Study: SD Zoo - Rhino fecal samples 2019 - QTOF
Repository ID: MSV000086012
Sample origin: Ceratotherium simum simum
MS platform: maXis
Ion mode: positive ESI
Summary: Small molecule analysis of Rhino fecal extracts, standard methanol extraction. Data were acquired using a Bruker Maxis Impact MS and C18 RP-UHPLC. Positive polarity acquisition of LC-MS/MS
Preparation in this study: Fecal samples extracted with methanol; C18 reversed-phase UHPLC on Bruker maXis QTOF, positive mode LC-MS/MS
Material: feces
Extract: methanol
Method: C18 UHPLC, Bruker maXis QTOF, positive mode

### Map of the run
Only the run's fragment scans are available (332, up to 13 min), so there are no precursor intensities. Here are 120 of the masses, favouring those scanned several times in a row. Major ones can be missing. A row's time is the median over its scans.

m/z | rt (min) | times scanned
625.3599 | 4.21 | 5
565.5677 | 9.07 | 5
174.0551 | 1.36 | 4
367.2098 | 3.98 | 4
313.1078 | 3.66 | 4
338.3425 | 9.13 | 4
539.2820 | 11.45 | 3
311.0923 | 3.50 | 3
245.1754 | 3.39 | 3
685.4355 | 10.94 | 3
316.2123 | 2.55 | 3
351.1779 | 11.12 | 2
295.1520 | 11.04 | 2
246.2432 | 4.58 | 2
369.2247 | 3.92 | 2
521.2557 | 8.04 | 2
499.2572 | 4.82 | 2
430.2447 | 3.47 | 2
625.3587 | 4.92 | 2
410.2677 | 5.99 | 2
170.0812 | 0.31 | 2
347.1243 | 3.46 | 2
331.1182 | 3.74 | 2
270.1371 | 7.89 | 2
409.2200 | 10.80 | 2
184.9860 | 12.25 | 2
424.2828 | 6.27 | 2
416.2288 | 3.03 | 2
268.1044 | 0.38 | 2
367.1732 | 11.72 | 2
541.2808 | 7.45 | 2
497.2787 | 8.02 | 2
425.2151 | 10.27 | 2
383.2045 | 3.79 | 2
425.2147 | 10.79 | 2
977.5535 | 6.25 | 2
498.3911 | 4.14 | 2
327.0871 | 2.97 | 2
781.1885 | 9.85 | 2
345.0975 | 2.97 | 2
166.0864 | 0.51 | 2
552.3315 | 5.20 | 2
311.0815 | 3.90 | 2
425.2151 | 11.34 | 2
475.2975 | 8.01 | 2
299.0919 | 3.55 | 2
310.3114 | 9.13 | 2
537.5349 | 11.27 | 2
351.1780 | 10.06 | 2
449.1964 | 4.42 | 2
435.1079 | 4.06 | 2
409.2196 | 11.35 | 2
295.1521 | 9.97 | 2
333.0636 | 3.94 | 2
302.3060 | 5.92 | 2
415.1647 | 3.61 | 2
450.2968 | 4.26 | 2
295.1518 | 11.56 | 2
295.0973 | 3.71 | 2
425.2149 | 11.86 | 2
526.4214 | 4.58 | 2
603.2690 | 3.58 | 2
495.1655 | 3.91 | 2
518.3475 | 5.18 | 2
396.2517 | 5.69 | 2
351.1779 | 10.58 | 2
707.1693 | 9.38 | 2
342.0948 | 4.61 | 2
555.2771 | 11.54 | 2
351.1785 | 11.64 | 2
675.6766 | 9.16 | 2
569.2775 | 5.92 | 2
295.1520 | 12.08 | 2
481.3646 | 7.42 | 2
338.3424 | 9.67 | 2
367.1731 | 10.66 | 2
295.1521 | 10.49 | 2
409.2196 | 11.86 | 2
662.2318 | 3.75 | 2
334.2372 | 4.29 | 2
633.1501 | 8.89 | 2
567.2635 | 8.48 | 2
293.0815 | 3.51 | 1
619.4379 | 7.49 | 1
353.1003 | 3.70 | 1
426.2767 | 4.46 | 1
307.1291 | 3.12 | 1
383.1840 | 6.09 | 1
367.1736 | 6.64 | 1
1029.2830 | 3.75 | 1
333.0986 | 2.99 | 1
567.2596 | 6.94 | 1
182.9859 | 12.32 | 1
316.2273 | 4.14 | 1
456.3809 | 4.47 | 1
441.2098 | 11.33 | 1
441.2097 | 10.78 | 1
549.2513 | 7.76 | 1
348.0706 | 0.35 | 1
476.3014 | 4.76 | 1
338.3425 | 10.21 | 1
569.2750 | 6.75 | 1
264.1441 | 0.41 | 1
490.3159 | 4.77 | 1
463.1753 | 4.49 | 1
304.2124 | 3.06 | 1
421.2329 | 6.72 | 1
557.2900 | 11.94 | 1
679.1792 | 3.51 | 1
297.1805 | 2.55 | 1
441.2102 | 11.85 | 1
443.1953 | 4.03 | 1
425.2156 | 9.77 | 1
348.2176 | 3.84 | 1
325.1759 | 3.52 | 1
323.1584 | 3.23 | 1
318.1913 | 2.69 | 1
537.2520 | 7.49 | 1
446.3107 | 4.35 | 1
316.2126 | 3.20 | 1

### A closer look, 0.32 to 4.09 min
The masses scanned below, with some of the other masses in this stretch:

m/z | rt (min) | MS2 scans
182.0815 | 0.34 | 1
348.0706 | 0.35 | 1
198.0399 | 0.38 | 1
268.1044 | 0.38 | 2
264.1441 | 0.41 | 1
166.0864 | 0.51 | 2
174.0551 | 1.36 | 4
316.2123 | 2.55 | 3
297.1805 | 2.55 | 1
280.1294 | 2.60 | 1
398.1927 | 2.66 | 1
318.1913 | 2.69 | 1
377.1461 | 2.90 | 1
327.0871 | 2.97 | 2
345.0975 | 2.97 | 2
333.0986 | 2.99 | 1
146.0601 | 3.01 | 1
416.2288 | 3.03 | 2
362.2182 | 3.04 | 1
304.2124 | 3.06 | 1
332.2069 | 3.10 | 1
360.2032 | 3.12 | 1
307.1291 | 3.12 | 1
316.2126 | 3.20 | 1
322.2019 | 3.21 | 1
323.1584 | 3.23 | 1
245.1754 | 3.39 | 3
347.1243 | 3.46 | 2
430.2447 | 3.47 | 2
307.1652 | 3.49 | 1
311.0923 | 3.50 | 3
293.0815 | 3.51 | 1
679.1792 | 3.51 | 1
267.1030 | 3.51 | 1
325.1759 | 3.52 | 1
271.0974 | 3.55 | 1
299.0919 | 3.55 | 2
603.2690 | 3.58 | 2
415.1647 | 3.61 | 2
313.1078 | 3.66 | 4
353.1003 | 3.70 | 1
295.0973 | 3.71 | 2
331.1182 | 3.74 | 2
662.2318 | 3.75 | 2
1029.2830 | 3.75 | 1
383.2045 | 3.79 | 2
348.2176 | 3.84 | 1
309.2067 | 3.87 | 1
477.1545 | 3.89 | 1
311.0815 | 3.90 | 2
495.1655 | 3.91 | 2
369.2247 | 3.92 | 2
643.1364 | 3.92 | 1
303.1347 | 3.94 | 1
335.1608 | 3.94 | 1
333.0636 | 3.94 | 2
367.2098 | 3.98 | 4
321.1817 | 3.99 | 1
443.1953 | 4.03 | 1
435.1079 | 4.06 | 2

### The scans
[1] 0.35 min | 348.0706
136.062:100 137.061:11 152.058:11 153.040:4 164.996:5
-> C10H14N5O7P, [M+H]+: adenosine 5'-monophosphate or an isomer (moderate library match). Nc1ncnc2c1ncn2C1OC(COP(=O)(O)O)C(O)C1O Could also be 3'-AMP (Nc1ncnc2c1ncn2C1OC(CO)C(OP(=O)(O)O)C1O).

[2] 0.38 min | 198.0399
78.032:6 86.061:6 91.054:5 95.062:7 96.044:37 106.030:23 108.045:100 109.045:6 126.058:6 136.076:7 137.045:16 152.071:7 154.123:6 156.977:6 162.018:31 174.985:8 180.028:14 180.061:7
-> C8H8NO5+; most likely C8H7NO5 as [M+H]+. No structure assigned. Estimated probability 0.96.
Annotated peaks:
  m/z 91.054 C7H7+
  m/z 96.044 C5H6NO+
  m/z 106.030 C6H4NO+
  m/z 108.045 C6H6NO+
Possible structures for C8H7NO5 [M+H]+ (probability):
  Ichiba acid, Cc1ncc(C(=O)O)c(C(=O)O)c1O 0.44
  other 0.56

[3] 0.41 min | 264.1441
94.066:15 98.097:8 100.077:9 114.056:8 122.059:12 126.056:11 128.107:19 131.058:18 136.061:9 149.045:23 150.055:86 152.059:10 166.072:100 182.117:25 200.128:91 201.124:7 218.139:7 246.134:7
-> C11H22NO6+; most likely C11H21NO6 as [M+H]+. No structure assigned. Estimated probability 0.92.
Annotated peaks:
  m/z 94.066 C6H8N+
  m/z 98.097 C6H12N+
  m/z 114.056 C5H8NO2+
  m/z 126.056 C6H8NO2+
  m/z 128.107 C7H14NO+
  m/z 136.061 C4H10NO4+
  m/z 149.045 C5H9O5+
  m/z 150.055 C8H8NO2+
  m/z 166.072 C5H12NO5+
  m/z 182.117 C10H16NO2+
  m/z 200.128 C10H18NO3+
  m/z 218.139 C10H20NO4+
  m/z 246.134 C11H20NO5+
Possible structures for C11H21NO6 [M+H]+ (probability):
  CC(C)CC(NCC(=O)C(O)C(O)CO)C(=O)O 0.12
  CC(C)CC(NCC1(O)OCC(O)C1O)C(=O)O (in silico) 0.11
  other 0.77

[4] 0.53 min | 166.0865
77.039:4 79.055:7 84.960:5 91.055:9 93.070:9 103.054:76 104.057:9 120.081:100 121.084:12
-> Neutral formula C9H11NO2 ([M+H]+); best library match Phenylalanine, SMILES c1cccc(CC(N)C(=O)O)c1.
Annotated peaks:
  m/z 79.055 C6H7+ from *c1ccccc1
  m/z 91.055 C7H7+ benzyl/tropylium
  m/z 93.070 C7H9+ from *Cc1ccccc1
  m/z 103.054 C8H7+
  m/z 120.081 C8H10N+ phenylalanine immonium

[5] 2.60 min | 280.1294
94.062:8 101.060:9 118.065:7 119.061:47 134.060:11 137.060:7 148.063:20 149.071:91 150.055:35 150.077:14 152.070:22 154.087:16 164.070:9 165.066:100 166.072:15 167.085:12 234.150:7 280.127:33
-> The ion is C13H18N3O4+. Estimated probability 0.93.
Annotated peaks:
  m/z 101.060 C5H9O2+
  m/z 118.065 C8H8N+
  m/z 119.061 C7H7N2+
  m/z 134.060 C8H8NO+
  m/z 137.060 C8H9O2+
  m/z 148.063 C8H8N2O+•
  m/z 149.071 C8H9N2O+
  m/z 150.055 C8H8NO2+
  m/z 150.077 C5H12NO4+
  m/z 152.070 C8H10NO2+
  m/z 154.087 C8H12NO2+
  m/z 165.066 C8H9N2O2+
  m/z 280.127 precursor
Possible structures for C13H17N3O4 [M+H]+ (probability):
  Cc1ncc(CO)c(C=NN2CCCC2C(=O)O)c1O (in silico) 0.12
  other 0.88

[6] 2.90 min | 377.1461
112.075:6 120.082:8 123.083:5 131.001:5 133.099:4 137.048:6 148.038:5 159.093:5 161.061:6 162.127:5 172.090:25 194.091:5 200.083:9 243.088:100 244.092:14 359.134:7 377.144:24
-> Best structure, with high confidence: Riboflavin, Cc1cc2nc3c(=O)[nH]c(=O)nc-3n(CC(O)C(O)C(O)CO)c2cc1C (C17H20N4O6, [M+H]+). Estimated probability 0.91. Likely class: Pteridines and derivatives.
Annotated peaks:
  m/z 159.093 C10H11N2+
  m/z 200.083 C11H10N3O+
  m/z 359.134 C17H19N4O5+
  m/z 377.144 precursor
Possible structures for C17H20N4O6 [M+H]+ (probability):
  Riboflavin, Cc1cc2nc3c(=O)[nH]c(=O)nc-3n(CC(O)C(O)C(O)CO)c2cc1C 0.91
  other 0.09

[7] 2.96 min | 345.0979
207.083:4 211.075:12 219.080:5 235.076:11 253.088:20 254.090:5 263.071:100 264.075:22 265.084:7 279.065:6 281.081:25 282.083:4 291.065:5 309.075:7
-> C18H17O7+; most likely C18H16O7 as [M+H]+. No structure assigned. Estimated probability 0.99.
Annotated peaks:
  m/z 211.075 C14H11O2+
  m/z 219.080 C16H11O+
  m/z 235.076 C16H11O2+
  m/z 253.088 C16H13O3+
  m/z 263.071 C17H11O3+
  m/z 279.065 C17H11O4+
  m/z 281.081 C17H13O4+
  m/z 291.065 C18H11O4+
  m/z 309.075 C18H13O5+

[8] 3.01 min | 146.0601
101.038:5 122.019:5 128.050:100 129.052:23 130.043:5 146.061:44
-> The ion is C9H8NO+. Estimated probability 1.00.
Annotated peaks:
  m/z 101.038 C8H5+
  m/z 128.050 C9H6N+
  m/z 146.061 precursor

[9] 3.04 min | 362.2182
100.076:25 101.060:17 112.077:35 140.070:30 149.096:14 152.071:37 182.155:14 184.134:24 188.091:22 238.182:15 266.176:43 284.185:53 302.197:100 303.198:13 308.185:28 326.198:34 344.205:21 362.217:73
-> C17H32NO7+; most likely C17H31NO7 as [M+H]+. No structure assigned. Estimated probability 0.98.
Annotated peaks:
  m/z 100.076 C5H10NO+
  m/z 101.060 C5H9O2+
  m/z 112.077 C6H10NO+
  m/z 140.070 C7H10NO2+
  m/z 149.096 C10H13O+
  m/z 152.071 C8H10NO2+
  m/z 182.155 C11H20NO+
  m/z 184.134 C10H18NO2+
  m/z 266.176 C15H24NO3+
  m/z 284.185 C15H26NO4+
  m/z 302.197 C15H28NO5+
  m/z 308.185 C17H26NO4+
  m/z 326.198 C17H28NO5+
  m/z 362.217 precursor

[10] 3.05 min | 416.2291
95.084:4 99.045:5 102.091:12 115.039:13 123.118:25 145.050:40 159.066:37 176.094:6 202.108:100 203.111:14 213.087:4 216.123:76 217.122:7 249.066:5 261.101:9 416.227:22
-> C20H34NO8+; most likely C20H33NO8 as [M+H]+. No structure assigned. Estimated probability 0.91.
Annotated peaks:
  m/z 99.045 C5H7O2+
  m/z 102.091 C5H12NO+
  m/z 115.039 C5H7O3+
  m/z 123.118 C9H15+
  m/z 145.050 C6H9O4+
  m/z 159.066 C7H11O4+
  m/z 202.108 C9H16NO4+
  m/z 216.123 C10H18NO4+
  m/z 217.122 C14H17O2+
  m/z 416.227 precursor
Possible structures for C20H33NO8 [M+H]+ (probability):
  COC(=O)CCC(=O)OC1CC(C)(C)N(CCOC(=O)CCC(=O)O)C(C)(C)C1 (in silico) 0.21
  other 0.79

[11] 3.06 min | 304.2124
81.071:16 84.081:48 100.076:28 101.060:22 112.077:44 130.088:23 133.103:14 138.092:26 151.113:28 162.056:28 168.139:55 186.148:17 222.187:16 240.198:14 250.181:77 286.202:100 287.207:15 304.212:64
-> C15H30NO5+; most likely C15H29NO5 as [M+H]+. No structure assigned. Estimated probability 0.99.
Annotated peaks:
  m/z 81.071 C6H9+
  m/z 84.081 C5H10N+
  m/z 100.076 C5H10NO+
  m/z 101.060 C5H9O2+
  m/z 112.077 C6H10NO+
  m/z 138.092 C8H12NO+
  m/z 151.113 C10H15O+
  m/z 168.139 C10H18NO+
  m/z 186.148 C10H20NO2+
  m/z 222.187 C14H24NO+
  m/z 250.181 C15H24NO2+
  m/z 286.202 C15H28NO4+
  m/z 304.212 precursor
Possible structures for C15H29NO5 [M+H]+ (probability):
  O=C(O)CCCCCCCC(O)CNCCCCC(=O)O (in silico) 0.11
  other 0.89

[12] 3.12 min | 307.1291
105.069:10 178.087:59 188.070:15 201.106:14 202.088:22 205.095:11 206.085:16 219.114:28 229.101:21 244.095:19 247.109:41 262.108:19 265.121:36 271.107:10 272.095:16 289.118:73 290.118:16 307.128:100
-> The ion is C15H19N2O5+. Estimated probability 0.98.
Annotated peaks:
  m/z 105.069 C8H9+
  m/z 178.087 C10H12NO2+
  m/z 188.070 C11H10NO2+
  m/z 202.088 C12H12NO2+
  m/z 206.085 C14H10N2+•
  m/z 219.114 C12H15N2O2+
  m/z 247.109 C13H15N2O3+
  m/z 262.108 C14H16NO4+
  m/z 271.107 C15H15N2O3+
  m/z 289.118 C15H17N2O4+
  m/z 307.128 precursor

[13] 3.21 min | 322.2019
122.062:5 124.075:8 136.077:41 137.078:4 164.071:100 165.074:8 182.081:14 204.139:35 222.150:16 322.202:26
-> The ion is C18H28NO4+. Estimated probability 0.99.
Annotated peaks:
  m/z 124.075 C7H10NO+
  m/z 136.077 C8H10NO+
  m/z 164.071 C9H10NO2+
  m/z 182.081 C9H12NO3+
  m/z 204.139 C13H18NO+
  m/z 222.150 C13H20NO2+
  m/z 322.202 precursor

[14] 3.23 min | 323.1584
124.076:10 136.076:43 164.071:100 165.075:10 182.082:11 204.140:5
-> The ion is C16H23N2O5+. Estimated probability 0.98.
Annotated peaks:
  m/z 124.076 C7H10NO+
  m/z 136.076 C8H10NO+
  m/z 164.071 C9H10NO2+
  m/z 182.082 C9H12NO3+
  m/z 204.140 C13H18NO+

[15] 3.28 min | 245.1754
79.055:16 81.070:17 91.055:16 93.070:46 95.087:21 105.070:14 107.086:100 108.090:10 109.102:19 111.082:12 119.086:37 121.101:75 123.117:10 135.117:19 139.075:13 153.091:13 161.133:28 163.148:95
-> C13H25O4+; most likely C13H24O4 as [M+H]+. No structure assigned. Estimated probability 0.95. Likely class: Prenol lipids.
Annotated peaks:
  m/z 79.055 C6H7+
  m/z 81.070 C6H9+
  m/z 91.055 C7H7+
  m/z 93.070 C7H9+
  m/z 95.087 C7H11+
  m/z 105.070 C8H9+
  m/z 107.086 C8H11+
  m/z 109.102 C8H13+
  m/z 111.082 C7H11O+
  m/z 119.086 C9H11+
  m/z 121.101 C9H13+
  m/z 123.117 C9H15+
  m/z 135.117 C10H15+
  m/z 161.133 C12H17+
  m/z 163.148 C12H19+

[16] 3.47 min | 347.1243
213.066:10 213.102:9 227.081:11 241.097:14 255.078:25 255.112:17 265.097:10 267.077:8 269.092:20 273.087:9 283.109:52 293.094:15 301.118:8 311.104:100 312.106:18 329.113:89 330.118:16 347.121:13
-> C17H19N2O6+; most likely C17H18N2O6 as [M+H]+. No structure assigned. Estimated probability 0.87.
Annotated peaks:
  m/z 213.066 C12H9N2O2+
  m/z 213.102 C13H13N2O+
  m/z 227.081 C13H11N2O2+
  m/z 241.097 C14H13N2O2+
  m/z 255.078 C14H11N2O3+
  m/z 265.097 C16H13N2O2+
  m/z 267.077 C15H11N2O3+
  m/z 269.092 C15H13N2O3+
  m/z 273.087 C14H13N2O4+
  m/z 283.109 C16H15N2O3+
  m/z 293.094 C17H13N2O3+
  m/z 301.118 C16H17N2O4+
  m/z 311.104 C17H15N2O4+
  m/z 329.113 C17H17N2O5+
  m/z 347.121 precursor
Possible structures for C17H18N2O6 [M+H]+ (probability):
  O=Cc1cc(CCC(=O)O)c(Cc2[nH]c(C=O)cc2CCC(=O)O)[nH]1 0.20
  other 0.80

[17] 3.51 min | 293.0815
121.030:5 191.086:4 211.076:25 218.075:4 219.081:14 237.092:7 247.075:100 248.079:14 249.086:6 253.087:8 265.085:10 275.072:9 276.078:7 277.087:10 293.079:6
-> The ion is C18H13O4+. Estimated probability 1.00.
Annotated peaks:
  m/z 121.030 C7H5O2+
  m/z 191.086 C15H11+
  m/z 211.076 C14H11O2+
  m/z 219.081 C16H11O+
  m/z 237.092 C16H13O2+
  m/z 247.075 C17H11O2+
  m/z 275.072 C18H11O3+
  m/z 293.079 precursor
Possible structures for C18H12O4 [M+H]+ (probability):
  2,3-bis(4-hydroxyphenyl)cyclohexa-2,5-diene-1,4-dione, O=C1C=CC(=O)C(c2ccc(O)cc2)=C1c1ccc(O)cc1 0.06
  4,5,9-trihydroxy-2-methylbenzo[b]fluoren-10-one, Cc1cc(O)c2c(c1)C=C1C(=O)c3c(O)cccc3C(O)=C12 0.04
  other 0.90

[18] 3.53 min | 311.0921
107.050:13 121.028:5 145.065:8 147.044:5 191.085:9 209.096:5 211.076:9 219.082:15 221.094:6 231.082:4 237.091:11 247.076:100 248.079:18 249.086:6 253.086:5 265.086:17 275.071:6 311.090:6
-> C18H15O5+; most likely C18H14O5 as [M+H]+. No structure assigned. Estimated probability 0.88.
Annotated peaks:
  m/z 107.050 C7H7O+
  m/z 121.028 C7H5O2+
  m/z 145.065 C10H9O+
  m/z 147.044 C9H7O2+
  m/z 191.085 C15H11+
  m/z 209.096 C15H13O+
  m/z 211.076 C14H11O2+
  m/z 219.082 C16H11O+
  m/z 231.082 C17H11O+
  m/z 237.091 C16H13O2+
  m/z 247.076 C17H11O2+
  m/z 253.086 C16H13O3+
  m/z 265.086 C17H13O3+
  m/z 275.071 C18H11O3+
  m/z 311.090 precursor

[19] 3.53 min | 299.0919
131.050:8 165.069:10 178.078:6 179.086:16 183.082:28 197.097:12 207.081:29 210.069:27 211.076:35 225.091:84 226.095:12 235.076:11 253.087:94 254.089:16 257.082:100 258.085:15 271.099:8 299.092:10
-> The ion is C17H15O5+. Estimated probability 1.00.
Annotated peaks:
  m/z 131.050 C9H7O+
  m/z 165.069 C13H9+
  m/z 179.086 C14H11+
  m/z 183.082 C13H11O+
  m/z 197.097 C14H13O+
  m/z 207.081 C15H11O+
  m/z 210.069 C14H10O2+•
  m/z 211.076 C14H11O2+
  m/z 225.091 C15H13O2+
  m/z 235.076 C16H11O2+
  m/z 253.087 C16H13O3+
  m/z 257.082 C15H13O4+
  m/z 299.092 precursor

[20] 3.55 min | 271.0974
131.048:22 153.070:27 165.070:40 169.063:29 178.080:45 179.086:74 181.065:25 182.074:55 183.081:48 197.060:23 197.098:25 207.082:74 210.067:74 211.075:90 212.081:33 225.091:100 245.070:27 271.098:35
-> C16H15O4+; most likely C16H14O4 as [M+H]+. No structure assigned. Estimated probability 0.88.
Annotated peaks:
  m/z 153.070 C12H9+
  m/z 165.070 C13H9+
  m/z 179.086 C14H11+
  m/z 181.065 C13H9O+
  m/z 182.074 C13H10O+•
  m/z 183.081 C13H11O+
  m/z 197.060 C13H9O2+
  m/z 207.082 C15H11O+
  m/z 210.067 C14H10O2+•
  m/z 211.075 C14H11O2+
  m/z 225.091 C15H13O2+
  m/z 271.098 precursor

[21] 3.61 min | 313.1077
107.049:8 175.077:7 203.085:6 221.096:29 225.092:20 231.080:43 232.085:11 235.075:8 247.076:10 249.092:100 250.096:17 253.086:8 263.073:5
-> C18H17O5+; most likely C18H16O5 as [M+H]+. No structure assigned. Estimated probability 0.96.
Annotated peaks:
  m/z 107.049 C7H7O+
  m/z 203.085 C16H11+
  m/z 221.096 C16H13O+
  m/z 225.092 C15H13O2+
  m/z 231.080 C17H11O+
  m/z 235.075 C16H11O2+
  m/z 247.076 C17H11O2+
  m/z 249.092 C17H13O2+
  m/z 253.086 C16H13O3+

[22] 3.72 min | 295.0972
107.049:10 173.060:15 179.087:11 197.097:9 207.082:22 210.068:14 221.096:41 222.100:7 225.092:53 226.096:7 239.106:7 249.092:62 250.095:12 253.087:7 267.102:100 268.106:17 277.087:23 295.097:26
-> Comes out with scan 21, and together they fit one molecule, C18H16O5, as [M+H]+ there and [M+H-H2O]+ here. So this ion is probably C18H15O4+.
Annotated peaks:
  m/z 107.049 C7H7O+
  m/z 173.060 C11H9O2+
  m/z 179.087 C14H11+
  m/z 197.097 C14H13O+
  m/z 207.082 C15H11O+
  m/z 210.068 C14H10O2+•
  m/z 221.096 C16H13O+
  m/z 225.092 C15H13O2+
  m/z 239.106 C16H15O2+
  m/z 249.092 C17H13O2+
  m/z 253.087 C16H13O3+
  m/z 267.102 C17H15O3+
  m/z 277.087 C18H13O3+
  m/z 295.097 precursor

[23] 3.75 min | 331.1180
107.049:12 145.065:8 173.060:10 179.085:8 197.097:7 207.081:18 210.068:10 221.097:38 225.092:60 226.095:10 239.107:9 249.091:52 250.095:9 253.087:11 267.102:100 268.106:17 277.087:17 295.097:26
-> C18H19O6+; most likely C18H18O6 as [M+H]+. No structure assigned. Estimated probability 1.00.
Annotated peaks:
  m/z 107.049 C7H7O+
  m/z 145.065 C10H9O+
  m/z 173.060 C11H9O2+
  m/z 179.085 C14H11+
  m/z 197.097 C14H13O+
  m/z 207.081 C15H11O+
  m/z 210.068 C14H10O2+•
  m/z 221.097 C16H13O+
  m/z 225.092 C15H13O2+
  m/z 239.107 C16H15O2+
  m/z 249.091 C17H13O2+
  m/z 253.087 C16H13O3+
  m/z 267.102 C17H15O3+
  m/z 277.087 C18H13O3+
  m/z 295.097 C18H15O4+

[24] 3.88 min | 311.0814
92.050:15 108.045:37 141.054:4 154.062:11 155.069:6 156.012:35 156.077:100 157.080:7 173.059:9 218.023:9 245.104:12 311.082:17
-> The ion is C12H15N4O4S+. Estimated probability 1.00.
Annotated peaks:
  m/z 92.050 C6H6N+
  m/z 108.045 C6H6NO+
  m/z 154.062 C6H8N3O2+
  m/z 156.012 C6H6NO2S+
  m/z 156.077 C6H10N3O2+
  m/z 218.023 C6H8N3O4S+
  m/z 245.104 C12H13N4O2+
  m/z 311.082 precursor

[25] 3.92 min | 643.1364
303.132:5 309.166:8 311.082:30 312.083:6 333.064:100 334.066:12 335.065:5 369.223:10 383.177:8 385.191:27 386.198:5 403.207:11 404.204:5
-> The ion is C24H28N8NaO8S2+. Estimated probability 1.00.
Annotated peaks:
  m/z 404.204 C18H26N7O4+

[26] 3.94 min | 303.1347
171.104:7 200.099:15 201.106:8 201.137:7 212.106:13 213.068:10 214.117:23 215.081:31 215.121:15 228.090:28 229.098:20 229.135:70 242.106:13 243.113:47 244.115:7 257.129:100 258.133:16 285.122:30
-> C16H19N2O4+; most likely C16H18N2O4 as [M+H]+. No structure assigned. Estimated probability 0.97.
Annotated peaks:
  m/z 212.106 C11H16O4+•
  m/z 215.081 C12H11N2O2+
  m/z 228.090 C13H12N2O2+•
  m/z 229.098 C13H13N2O2+
  m/z 229.135 C14H17N2O+
  m/z 242.106 C14H14N2O2+•
  m/z 243.113 C14H15N2O2+
  m/z 257.129 C15H17N2O2+
Possible structures for C16H18N2O4 [M+H]+ (probability):
  C=CC1=C(C)C(=O)NC1=CC1=C(C)C(CCC(=O)O)C(=O)N1 0.14
  C=CC1=C(C)C(=CC2=C(C)C(CCC(=O)O)C(=O)N2)NC1=O 0.13
  other 0.73

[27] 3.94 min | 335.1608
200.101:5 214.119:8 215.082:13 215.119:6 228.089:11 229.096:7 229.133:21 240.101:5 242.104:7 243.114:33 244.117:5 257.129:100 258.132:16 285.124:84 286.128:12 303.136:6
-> C17H23N2O5+; most likely C17H22N2O5 as [M+H]+. No structure assigned. Estimated probability 0.95.
Annotated peaks:
  m/z 215.082 C12H11N2O2+
  m/z 215.119 C13H15N2O+
  m/z 228.089 C13H12N2O2+•
  m/z 229.133 C14H17N2O+
  m/z 240.101 C15H14NO2+
  m/z 242.104 C11H16NO5+
  m/z 243.114 C14H15N2O2+
  m/z 257.129 C15H17N2O2+
  m/z 285.124 C16H17N2O3+
  m/z 303.136 C16H19N2O4+

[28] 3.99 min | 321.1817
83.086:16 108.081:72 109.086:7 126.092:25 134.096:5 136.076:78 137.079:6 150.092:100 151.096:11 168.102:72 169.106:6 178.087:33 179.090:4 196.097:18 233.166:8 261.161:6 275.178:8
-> C17H25N2O4+; most likely C17H24N2O4 as [M+H]+. No structure assigned. Estimated probability 0.90.
Annotated peaks:
  m/z 83.086 C6H11+
  m/z 108.081 C7H10N+
  m/z 126.092 C7H12NO+
  m/z 136.076 C8H10NO+
  m/z 150.092 C9H12NO+
  m/z 168.102 C9H14NO2+
  m/z 178.087 C10H12NO2+
  m/z 196.097 C10H14NO3+
  m/z 233.166 C14H21N2O+
  m/z 261.161 C15H21N2O2+

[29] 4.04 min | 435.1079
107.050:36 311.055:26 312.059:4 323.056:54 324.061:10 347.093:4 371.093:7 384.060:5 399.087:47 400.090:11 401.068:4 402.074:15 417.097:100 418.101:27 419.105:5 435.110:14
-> C24H19O8+; most likely C24H18O8 as [M+H]+. No structure assigned. Estimated probability 0.94.
Annotated peaks:
  m/z 107.050 C7H7O+
  m/z 311.055 C17H11O6+
  m/z 323.056 C18H11O6+
  m/z 347.093 C21H15O5+
  m/z 371.093 C23H15O5+
  m/z 399.087 C24H15O6+
  m/z 401.068 C23H13O7+
  m/z 402.074 C23H14O7+•
  m/z 417.097 C24H17O7+
  m/z 435.110 precursor

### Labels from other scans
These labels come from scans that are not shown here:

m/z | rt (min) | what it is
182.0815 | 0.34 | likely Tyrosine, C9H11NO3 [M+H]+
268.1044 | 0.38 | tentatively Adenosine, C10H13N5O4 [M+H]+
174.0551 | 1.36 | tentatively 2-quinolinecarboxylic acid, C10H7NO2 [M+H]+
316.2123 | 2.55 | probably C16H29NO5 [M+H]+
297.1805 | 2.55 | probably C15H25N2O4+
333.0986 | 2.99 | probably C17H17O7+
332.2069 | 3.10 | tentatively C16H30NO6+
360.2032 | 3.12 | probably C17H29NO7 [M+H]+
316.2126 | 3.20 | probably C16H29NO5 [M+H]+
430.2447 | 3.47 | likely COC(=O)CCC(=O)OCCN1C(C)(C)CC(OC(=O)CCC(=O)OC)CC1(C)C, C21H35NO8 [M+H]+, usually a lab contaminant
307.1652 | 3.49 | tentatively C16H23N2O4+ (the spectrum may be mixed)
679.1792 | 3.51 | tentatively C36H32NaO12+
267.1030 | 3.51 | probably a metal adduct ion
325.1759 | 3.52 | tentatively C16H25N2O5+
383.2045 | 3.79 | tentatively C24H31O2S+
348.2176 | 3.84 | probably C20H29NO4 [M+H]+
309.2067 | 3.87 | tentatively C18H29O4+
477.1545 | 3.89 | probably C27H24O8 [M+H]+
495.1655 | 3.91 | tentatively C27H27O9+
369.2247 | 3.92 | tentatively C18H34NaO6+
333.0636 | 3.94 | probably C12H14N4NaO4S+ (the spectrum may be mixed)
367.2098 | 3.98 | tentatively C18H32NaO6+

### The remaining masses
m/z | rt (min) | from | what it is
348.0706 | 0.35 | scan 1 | tentatively adenosine 5'-monophosphate or an isomer, C10H14N5O7P [M+H]+
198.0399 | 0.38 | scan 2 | probably C8H7NO5 [M+H]+
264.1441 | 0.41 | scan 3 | probably C11H21NO6 [M+H]+
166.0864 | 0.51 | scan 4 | putatively Phenylalanine, C9H11NO2 [M+H]+
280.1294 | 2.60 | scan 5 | C13H18N3O4+
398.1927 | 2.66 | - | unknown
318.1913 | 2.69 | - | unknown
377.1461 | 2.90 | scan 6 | Riboflavin, C17H20N4O6 [M+H]+
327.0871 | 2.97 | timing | probably [M+H-H2O]+ of the molecule that gives 345.0975 (C18H16O7)
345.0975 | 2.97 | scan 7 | probably C18H16O7 [M+H]+
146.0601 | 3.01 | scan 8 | C9H8NO+
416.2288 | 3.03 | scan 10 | probably C20H33NO8 [M+H]+
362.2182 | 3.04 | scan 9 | probably C17H31NO7 [M+H]+
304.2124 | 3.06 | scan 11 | probably C15H29NO5 [M+H]+
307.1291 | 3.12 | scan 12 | C15H19N2O5+
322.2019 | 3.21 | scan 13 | C18H28NO4+
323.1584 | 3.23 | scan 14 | C16H23N2O5+
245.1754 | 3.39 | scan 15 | probably C13H24O4 [M+H]+
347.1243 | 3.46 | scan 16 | probably C17H18N2O6 [M+H]+
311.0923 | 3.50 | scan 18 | probably C18H14O5 [M+H]+
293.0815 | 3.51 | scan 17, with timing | C18H13O4+, though it may just be [M+Na]+ of the molecule that gives 271.0974 (C16H14O4)
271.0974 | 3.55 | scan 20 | probably C16H14O4 [M+H]+
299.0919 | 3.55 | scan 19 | C17H15O5+
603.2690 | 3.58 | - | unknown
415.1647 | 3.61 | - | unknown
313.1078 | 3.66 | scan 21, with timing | probably [M+H-H2O]+ of the molecule that gives 331.1182 (C18H18O6)
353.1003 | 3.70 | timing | probably [M+Na]+ of the molecule that gives 331.1182 (C18H18O6)
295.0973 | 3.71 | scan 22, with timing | probably [M+H-2H2O]+ of the molecule that gives 331.1182 (C18H18O6)
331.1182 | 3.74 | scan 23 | probably C18H18O6 [M+H]+
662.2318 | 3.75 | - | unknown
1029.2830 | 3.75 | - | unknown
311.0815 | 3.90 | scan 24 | C12H15N4O4S+
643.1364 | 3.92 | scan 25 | C24H28N8NaO8S2+
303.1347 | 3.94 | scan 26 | probably C16H18N2O4 [M+H]+
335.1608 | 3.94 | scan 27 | probably C17H22N2O5 [M+H]+
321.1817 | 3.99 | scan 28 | probably C17H24N2O4 [M+H]+
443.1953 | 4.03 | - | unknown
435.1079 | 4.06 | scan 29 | probably C24H18O8 [M+H]+

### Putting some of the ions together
- At 2.97 min, 2 masses probably come from one molecule, C18H16O7: 345.0975 [M+H]+ and 327.0871 [M+H-H2O]+.
- At 3.74 min, 4 masses probably come from one molecule, C18H18O6: 331.1182 [M+H]+, 353.1003 [M+Na]+, 313.1078 [M+H-H2O]+ and 295.0973 [M+H-2H2O]+.